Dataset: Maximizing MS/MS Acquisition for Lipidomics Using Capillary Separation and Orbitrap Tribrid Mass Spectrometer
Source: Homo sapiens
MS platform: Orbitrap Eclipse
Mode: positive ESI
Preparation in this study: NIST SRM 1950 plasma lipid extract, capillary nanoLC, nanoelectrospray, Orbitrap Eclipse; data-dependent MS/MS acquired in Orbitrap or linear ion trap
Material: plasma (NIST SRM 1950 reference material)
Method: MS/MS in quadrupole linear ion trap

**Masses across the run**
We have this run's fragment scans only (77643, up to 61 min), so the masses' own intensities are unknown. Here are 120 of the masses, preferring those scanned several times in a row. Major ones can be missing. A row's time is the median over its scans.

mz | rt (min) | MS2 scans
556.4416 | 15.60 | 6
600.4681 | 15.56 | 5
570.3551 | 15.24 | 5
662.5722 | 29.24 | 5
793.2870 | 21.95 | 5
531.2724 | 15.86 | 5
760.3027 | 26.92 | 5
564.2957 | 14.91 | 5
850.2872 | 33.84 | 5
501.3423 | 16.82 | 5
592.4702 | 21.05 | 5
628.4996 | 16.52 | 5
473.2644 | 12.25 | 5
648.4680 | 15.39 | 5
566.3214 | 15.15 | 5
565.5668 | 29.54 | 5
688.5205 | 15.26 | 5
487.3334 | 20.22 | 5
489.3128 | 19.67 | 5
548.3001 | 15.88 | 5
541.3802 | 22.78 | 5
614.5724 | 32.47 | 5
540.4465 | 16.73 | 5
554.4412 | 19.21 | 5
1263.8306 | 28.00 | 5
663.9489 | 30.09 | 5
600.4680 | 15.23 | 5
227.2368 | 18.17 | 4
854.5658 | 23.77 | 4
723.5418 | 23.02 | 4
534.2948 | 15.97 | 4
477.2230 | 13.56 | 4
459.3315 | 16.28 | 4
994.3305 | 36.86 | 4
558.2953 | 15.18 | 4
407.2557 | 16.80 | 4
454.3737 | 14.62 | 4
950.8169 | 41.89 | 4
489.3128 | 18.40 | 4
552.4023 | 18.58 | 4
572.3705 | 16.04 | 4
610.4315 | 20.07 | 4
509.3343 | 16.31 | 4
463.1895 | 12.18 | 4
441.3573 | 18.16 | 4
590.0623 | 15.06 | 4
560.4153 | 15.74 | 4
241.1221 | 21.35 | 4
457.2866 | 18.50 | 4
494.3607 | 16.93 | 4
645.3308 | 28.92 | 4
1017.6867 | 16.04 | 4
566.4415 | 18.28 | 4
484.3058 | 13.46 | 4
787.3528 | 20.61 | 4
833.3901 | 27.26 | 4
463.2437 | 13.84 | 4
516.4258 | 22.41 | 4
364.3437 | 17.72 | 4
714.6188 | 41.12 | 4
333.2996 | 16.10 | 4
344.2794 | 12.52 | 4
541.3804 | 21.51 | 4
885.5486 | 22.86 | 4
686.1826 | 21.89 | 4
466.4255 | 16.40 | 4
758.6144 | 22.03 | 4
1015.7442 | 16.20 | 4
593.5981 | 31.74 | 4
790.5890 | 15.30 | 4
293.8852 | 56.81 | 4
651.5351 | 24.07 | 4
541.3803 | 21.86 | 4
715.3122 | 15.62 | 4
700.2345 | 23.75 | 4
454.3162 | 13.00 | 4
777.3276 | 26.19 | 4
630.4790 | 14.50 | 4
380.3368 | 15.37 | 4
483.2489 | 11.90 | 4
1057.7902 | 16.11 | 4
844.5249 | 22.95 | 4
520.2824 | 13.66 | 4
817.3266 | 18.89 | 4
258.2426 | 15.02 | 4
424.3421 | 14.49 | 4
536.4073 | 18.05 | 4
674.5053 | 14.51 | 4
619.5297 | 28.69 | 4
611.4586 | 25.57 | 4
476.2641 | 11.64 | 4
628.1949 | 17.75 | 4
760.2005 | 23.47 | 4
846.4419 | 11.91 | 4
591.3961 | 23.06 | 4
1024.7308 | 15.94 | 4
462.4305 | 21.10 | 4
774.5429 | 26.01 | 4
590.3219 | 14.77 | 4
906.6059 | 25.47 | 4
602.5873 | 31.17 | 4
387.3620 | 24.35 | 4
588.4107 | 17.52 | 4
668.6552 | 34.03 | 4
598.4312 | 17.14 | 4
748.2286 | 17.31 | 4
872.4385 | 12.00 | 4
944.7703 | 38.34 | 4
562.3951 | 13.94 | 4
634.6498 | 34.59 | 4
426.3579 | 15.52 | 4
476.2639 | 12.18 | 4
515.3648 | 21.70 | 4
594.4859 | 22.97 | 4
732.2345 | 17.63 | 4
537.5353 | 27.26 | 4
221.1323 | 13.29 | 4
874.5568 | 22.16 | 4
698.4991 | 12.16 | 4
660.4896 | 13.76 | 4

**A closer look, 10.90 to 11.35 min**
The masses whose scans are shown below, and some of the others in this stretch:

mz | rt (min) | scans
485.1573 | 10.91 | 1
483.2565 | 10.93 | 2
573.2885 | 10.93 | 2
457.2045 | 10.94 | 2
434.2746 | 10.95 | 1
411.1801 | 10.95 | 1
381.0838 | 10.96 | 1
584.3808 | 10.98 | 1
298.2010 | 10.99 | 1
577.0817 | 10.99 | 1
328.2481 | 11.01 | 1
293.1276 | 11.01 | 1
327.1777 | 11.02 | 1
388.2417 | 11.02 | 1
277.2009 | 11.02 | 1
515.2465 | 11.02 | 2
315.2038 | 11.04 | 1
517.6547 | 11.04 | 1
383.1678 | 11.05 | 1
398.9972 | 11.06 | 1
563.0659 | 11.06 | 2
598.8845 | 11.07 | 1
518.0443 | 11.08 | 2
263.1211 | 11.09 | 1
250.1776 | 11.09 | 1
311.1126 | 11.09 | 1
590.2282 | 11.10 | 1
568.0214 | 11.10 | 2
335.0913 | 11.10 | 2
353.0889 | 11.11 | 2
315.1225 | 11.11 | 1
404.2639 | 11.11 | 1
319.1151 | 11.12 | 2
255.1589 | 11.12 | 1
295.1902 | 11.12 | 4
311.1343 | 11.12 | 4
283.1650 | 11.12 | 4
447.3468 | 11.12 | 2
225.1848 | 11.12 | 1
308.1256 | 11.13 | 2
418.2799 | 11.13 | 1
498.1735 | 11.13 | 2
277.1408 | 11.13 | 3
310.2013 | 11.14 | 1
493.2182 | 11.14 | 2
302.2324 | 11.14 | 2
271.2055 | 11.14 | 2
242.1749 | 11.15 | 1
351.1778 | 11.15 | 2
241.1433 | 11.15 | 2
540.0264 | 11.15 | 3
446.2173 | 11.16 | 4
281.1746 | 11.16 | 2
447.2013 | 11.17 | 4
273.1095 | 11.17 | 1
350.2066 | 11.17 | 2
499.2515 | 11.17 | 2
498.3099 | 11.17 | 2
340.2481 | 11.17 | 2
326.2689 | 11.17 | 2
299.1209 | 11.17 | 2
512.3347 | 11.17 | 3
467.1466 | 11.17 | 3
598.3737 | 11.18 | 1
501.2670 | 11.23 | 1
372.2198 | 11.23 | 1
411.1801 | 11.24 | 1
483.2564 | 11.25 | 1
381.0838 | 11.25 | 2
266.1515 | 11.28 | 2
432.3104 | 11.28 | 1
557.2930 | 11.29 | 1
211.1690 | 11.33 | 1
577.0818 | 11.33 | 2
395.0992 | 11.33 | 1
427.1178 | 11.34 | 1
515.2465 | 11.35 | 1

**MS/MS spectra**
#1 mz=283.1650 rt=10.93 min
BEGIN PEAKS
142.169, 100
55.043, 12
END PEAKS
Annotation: Best ion formula, uncertain: C14H23N2O4+. This scan alone may not settle the call. Much of the strong signal is not assigned to this ion.

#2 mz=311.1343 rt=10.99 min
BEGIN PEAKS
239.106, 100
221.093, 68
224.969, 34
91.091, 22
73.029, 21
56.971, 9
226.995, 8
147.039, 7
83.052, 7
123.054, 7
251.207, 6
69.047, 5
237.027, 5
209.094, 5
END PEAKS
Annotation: Reads as siloxane background ion. This scan alone may not settle the call.

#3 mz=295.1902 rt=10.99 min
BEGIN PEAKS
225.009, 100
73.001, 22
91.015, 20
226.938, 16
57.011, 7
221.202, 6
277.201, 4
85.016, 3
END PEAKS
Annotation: Reads as siloxane background ion. This scan alone may not settle the call.

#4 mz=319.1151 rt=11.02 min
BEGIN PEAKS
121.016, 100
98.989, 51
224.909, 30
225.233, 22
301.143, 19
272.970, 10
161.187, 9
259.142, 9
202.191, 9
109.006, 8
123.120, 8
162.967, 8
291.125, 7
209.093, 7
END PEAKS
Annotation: Best ion formula, uncertain: C15H20NaO6+. This scan alone may not settle the call. Much of the strong signal is not assigned to this ion.

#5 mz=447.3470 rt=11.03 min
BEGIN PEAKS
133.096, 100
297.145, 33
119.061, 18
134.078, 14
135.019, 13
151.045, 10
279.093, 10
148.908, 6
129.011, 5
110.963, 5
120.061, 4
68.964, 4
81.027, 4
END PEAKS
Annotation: Best ion formula, uncertain: C28H47O4+. This scan alone may not settle the call. Much of the strong signal is not assigned to this ion.

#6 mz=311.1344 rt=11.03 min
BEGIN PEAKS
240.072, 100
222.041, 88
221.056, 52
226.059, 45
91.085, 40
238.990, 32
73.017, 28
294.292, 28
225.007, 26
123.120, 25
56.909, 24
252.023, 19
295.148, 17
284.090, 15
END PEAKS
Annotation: Reads as siloxane background ion. This scan alone may not settle the call.

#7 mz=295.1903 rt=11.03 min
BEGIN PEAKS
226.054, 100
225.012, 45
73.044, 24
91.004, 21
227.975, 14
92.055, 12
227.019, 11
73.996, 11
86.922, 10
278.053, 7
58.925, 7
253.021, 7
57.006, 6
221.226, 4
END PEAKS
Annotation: Reads as siloxane background ion. This scan alone may not settle the call.

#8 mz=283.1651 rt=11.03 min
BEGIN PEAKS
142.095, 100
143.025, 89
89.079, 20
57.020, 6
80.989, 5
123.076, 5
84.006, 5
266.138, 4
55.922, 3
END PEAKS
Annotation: Best ion formula, uncertain: C14H23N2O4+. This scan alone may not settle the call.

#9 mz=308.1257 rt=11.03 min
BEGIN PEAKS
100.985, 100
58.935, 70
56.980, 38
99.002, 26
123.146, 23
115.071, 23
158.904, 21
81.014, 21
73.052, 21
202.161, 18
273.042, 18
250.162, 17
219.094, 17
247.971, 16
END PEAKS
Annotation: Composition C17H19NNaO3+; not identified further. Another ion of the same compound would help confirm this.

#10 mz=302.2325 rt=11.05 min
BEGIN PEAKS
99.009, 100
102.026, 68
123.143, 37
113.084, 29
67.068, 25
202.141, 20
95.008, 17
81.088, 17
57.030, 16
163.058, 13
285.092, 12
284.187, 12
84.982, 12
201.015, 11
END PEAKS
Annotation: Best ion formula, uncertain: C16H32NO4+. Much of the strong signal is not assigned to this ion.

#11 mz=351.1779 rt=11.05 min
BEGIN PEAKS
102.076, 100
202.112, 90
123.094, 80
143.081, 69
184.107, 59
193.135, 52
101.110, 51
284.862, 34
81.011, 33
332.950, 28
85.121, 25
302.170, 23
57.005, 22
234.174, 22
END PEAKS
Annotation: Not annotated.

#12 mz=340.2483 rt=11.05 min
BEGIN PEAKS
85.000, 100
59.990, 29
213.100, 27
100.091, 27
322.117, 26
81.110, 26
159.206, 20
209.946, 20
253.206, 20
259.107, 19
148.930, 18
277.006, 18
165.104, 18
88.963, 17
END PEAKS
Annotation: Best ion formula, uncertain: C19H34NO4+.

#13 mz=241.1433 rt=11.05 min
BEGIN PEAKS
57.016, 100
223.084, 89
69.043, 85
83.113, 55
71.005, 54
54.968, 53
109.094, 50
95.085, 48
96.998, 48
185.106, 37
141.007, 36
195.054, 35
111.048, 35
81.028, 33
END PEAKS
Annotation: Mass differences fit C6H10O4 to 95.085.

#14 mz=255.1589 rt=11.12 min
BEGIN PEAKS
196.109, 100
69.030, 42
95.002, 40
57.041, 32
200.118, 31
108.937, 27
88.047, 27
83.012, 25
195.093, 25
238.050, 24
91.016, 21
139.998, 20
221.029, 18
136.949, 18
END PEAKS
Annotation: Best ion formula, uncertain: C14H23O4+. Another ion of the same compound would help confirm this. Much of the strong signal is not assigned to this ion.

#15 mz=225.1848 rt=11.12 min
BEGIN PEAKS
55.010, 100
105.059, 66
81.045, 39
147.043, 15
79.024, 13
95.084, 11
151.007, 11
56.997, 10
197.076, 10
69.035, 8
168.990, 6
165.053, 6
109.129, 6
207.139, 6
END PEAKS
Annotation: No confident match or formula.

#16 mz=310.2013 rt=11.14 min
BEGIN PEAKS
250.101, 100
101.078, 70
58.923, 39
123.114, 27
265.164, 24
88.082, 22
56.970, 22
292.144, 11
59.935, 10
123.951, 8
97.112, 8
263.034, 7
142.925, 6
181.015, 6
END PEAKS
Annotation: Best ion formula, uncertain: C17H28NO4+. Much of the strong signal is not assigned to this ion.

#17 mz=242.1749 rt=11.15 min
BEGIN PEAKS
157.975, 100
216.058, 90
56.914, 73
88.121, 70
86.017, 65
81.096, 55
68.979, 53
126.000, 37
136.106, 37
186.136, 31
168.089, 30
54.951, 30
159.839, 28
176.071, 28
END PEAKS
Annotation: Unassigned.

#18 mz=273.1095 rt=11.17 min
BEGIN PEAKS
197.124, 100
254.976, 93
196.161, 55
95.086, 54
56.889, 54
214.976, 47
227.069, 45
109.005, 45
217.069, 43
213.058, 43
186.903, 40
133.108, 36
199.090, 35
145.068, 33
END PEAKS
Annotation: Not annotated.

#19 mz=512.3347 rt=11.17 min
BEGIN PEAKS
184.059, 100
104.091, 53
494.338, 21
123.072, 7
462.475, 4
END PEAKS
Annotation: Best ion formula, uncertain: C24H51NO8P+. This scan alone may not settle the call.
Fragment ions:
- 184.059 = C8H10NO4+

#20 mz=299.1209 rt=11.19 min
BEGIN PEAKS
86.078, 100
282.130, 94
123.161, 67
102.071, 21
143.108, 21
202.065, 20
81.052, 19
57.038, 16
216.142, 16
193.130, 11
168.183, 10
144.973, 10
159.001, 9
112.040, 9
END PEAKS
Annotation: Composition C17H19N2OS+; not identified further. This scan alone may not settle the call. Much of the strong signal is not assigned to this ion.

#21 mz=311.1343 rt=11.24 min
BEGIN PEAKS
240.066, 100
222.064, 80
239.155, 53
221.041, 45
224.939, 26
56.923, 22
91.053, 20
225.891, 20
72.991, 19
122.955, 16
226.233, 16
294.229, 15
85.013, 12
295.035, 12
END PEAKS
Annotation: Reads as siloxane background ion. This scan alone may not settle the call.

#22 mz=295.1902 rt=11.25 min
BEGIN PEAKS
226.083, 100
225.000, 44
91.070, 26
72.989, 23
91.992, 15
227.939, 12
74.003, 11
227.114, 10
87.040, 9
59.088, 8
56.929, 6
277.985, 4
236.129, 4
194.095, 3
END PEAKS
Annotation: Reads as siloxane background ion. This scan alone may not settle the call.

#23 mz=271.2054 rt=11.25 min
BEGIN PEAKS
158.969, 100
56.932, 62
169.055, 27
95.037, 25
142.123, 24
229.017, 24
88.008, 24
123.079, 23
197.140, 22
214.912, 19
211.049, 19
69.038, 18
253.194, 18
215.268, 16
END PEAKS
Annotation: Mass differences fit H2O to 253.194.

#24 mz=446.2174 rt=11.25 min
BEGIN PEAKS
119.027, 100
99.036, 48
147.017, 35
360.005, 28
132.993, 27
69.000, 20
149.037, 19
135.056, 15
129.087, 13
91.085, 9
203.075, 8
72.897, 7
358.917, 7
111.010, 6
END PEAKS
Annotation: Best ion formula, uncertain: C24H32NO7+. This scan alone may not settle the call. Much of the strong signal is not assigned to this ion.

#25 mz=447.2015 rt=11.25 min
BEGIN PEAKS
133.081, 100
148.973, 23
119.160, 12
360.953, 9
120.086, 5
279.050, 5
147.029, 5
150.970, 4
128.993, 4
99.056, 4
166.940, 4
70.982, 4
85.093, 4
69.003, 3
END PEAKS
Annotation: Best ion formula, uncertain: C24H31O8+. Much of the strong signal is not assigned to this ion.

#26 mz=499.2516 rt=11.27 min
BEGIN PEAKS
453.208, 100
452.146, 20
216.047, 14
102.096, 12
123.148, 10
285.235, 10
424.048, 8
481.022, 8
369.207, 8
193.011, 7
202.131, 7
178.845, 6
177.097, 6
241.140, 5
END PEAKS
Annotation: Best ion formula, uncertain: C27H33F2N4O3+.
Structure candidates for C27H32F2N4O3 [M+H]+, most likely first:
- CCOC1CCC(C(=O)N2Cc3cccnc3Nc3ccc(N4CC5CCC4CO5)cc32)CC1(F)F 0.20
- something else 0.80
Fragment ions:
- 453.208 = C25H27F2N4O2+ (C2H6O lost)
- 241.140 = C14H19F2O+
- 216.047 = C9H8F2NO3+
- 177.097 = C5H13N4O3+

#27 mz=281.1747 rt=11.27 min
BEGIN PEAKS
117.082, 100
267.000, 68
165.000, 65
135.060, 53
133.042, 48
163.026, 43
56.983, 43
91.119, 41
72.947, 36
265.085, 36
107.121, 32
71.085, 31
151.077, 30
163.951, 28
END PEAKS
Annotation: Best ion formula, uncertain: C16H25O4+.

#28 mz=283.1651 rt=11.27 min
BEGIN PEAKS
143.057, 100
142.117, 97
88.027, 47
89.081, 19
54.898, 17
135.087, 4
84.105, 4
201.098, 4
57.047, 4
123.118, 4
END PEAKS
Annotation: Best ion formula, uncertain: C14H23N2O4+. This scan alone may not settle the call.
Structure candidates for C7H11NO2 [2M+H]+, most likely first:
- 1-morpholin-4-ylprop-2-en-1-one, C=CC(=O)N1CCOCC1 0.24
- something else 0.76

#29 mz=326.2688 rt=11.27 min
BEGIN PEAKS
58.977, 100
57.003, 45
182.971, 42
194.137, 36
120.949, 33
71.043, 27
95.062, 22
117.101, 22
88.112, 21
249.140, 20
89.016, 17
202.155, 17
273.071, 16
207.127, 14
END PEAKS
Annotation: Best ion formula, uncertain: C19H36NO3+. Much of the strong signal is not assigned to this ion.

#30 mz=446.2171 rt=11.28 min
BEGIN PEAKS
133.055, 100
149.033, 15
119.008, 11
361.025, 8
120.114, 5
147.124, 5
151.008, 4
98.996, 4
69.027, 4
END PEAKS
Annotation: Best ion formula, uncertain: C24H32NO7+. This scan alone may not settle the call. Much of the strong signal is not assigned to this ion.

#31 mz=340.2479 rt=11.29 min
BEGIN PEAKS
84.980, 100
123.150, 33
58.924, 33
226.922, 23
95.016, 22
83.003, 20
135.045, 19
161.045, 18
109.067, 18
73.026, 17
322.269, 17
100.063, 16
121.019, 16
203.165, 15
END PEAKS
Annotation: Best ion formula, uncertain: C19H34NO4+. This scan alone may not settle the call.

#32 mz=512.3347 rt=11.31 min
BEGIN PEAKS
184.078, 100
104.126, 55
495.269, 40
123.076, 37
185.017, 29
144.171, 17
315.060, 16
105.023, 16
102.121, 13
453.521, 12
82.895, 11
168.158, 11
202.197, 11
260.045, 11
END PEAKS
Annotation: Best ion formula, uncertain: C24H51NO8P+. Much of the strong signal is not assigned to this ion.

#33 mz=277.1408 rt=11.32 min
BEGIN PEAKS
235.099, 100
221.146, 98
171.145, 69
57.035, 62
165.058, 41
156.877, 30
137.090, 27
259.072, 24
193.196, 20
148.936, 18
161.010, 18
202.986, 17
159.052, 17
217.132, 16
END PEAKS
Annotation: Best ion formula, uncertain: C14H22NaO4+. Another ion of the same compound would help confirm this. Much of the strong signal is not assigned to this ion.

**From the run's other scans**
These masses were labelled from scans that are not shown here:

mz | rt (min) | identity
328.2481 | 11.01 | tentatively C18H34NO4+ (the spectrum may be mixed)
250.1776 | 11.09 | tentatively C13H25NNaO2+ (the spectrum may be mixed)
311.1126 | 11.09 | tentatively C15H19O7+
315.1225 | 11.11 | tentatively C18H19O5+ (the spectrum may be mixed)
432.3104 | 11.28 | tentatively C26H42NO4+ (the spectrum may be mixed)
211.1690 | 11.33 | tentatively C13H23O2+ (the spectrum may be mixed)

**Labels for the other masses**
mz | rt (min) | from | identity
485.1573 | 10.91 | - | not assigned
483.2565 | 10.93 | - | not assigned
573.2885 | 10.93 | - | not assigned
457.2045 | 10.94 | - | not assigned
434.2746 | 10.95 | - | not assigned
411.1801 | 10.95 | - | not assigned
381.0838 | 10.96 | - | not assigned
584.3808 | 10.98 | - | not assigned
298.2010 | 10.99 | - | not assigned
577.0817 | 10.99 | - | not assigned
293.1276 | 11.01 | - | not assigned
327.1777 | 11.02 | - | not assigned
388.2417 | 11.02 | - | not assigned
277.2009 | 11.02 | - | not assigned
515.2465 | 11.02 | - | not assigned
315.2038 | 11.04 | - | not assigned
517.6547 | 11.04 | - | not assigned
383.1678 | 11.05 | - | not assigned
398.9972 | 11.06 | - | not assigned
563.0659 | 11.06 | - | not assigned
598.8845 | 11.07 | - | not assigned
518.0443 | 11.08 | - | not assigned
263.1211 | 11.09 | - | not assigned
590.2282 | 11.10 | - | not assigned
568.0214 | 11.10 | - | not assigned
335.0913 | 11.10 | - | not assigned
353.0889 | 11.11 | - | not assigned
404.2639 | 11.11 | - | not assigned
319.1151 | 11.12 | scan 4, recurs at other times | tentatively C15H20NaO6+ (the spectrum may be mixed) (perhaps background, or a peak's tail)
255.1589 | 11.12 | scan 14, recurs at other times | tentatively C14H23O4+ (the spectrum may be mixed) (perhaps background, or a peak's tail)
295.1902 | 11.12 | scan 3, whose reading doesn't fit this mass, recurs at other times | not assigned (perhaps background, or a peak's tail)
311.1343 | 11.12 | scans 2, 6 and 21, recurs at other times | probably a siloxane background ion (perhaps background, or a peak's tail)
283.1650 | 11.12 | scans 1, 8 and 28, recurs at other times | tentatively C14H23N2O4+ (the spectrum may be mixed) (perhaps background, or a peak's tail)
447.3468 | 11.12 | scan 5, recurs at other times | tentatively C28H47O4+ (the spectrum may be mixed) (perhaps background, or a peak's tail)
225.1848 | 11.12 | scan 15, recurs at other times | not assigned (perhaps background, or a peak's tail)
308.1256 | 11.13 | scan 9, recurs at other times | probably C17H19NNaO3+ (perhaps background, or a peak's tail)
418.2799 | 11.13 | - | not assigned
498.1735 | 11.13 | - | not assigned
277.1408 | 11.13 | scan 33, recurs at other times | tentatively C14H22NaO4+ (the spectrum may be mixed) (perhaps background, or a peak's tail)
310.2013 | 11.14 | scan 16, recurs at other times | tentatively C17H28NO4+ (the spectrum may be mixed) (perhaps background, or a peak's tail)
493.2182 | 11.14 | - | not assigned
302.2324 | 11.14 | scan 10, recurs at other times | tentatively C16H32NO4+ (the spectrum may be mixed) (perhaps background, or a peak's tail)
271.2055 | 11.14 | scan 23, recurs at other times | not assigned (perhaps background, or a peak's tail)
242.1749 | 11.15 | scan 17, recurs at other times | not assigned (perhaps background, or a peak's tail)
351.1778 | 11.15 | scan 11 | not assigned
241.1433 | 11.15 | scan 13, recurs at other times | not assigned (perhaps background, or a peak's tail)
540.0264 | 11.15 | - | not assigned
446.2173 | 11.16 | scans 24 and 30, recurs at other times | tentatively C24H32NO7+ (the spectrum may be mixed) (perhaps background, or a peak's tail)
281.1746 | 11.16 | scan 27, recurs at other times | tentatively C16H25O4+ (perhaps background, or a peak's tail)
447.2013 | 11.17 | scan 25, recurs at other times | tentatively C24H31O8+ (the spectrum may be mixed) (perhaps background, or a peak's tail)
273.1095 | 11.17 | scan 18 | not assigned
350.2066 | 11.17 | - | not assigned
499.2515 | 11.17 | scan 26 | tentatively C27H33F2N4O3+
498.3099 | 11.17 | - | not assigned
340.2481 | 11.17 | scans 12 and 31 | tentatively C19H34NO4+
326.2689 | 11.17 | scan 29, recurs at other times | tentatively C19H36NO3+ (the spectrum may be mixed) (perhaps background, or a peak's tail)
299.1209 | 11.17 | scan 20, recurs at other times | probably C17H19N2OS+ (the spectrum may be mixed) (perhaps background, or a peak's tail)
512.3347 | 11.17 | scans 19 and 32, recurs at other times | tentatively C24H51NO8P+ (perhaps background, or a peak's tail)
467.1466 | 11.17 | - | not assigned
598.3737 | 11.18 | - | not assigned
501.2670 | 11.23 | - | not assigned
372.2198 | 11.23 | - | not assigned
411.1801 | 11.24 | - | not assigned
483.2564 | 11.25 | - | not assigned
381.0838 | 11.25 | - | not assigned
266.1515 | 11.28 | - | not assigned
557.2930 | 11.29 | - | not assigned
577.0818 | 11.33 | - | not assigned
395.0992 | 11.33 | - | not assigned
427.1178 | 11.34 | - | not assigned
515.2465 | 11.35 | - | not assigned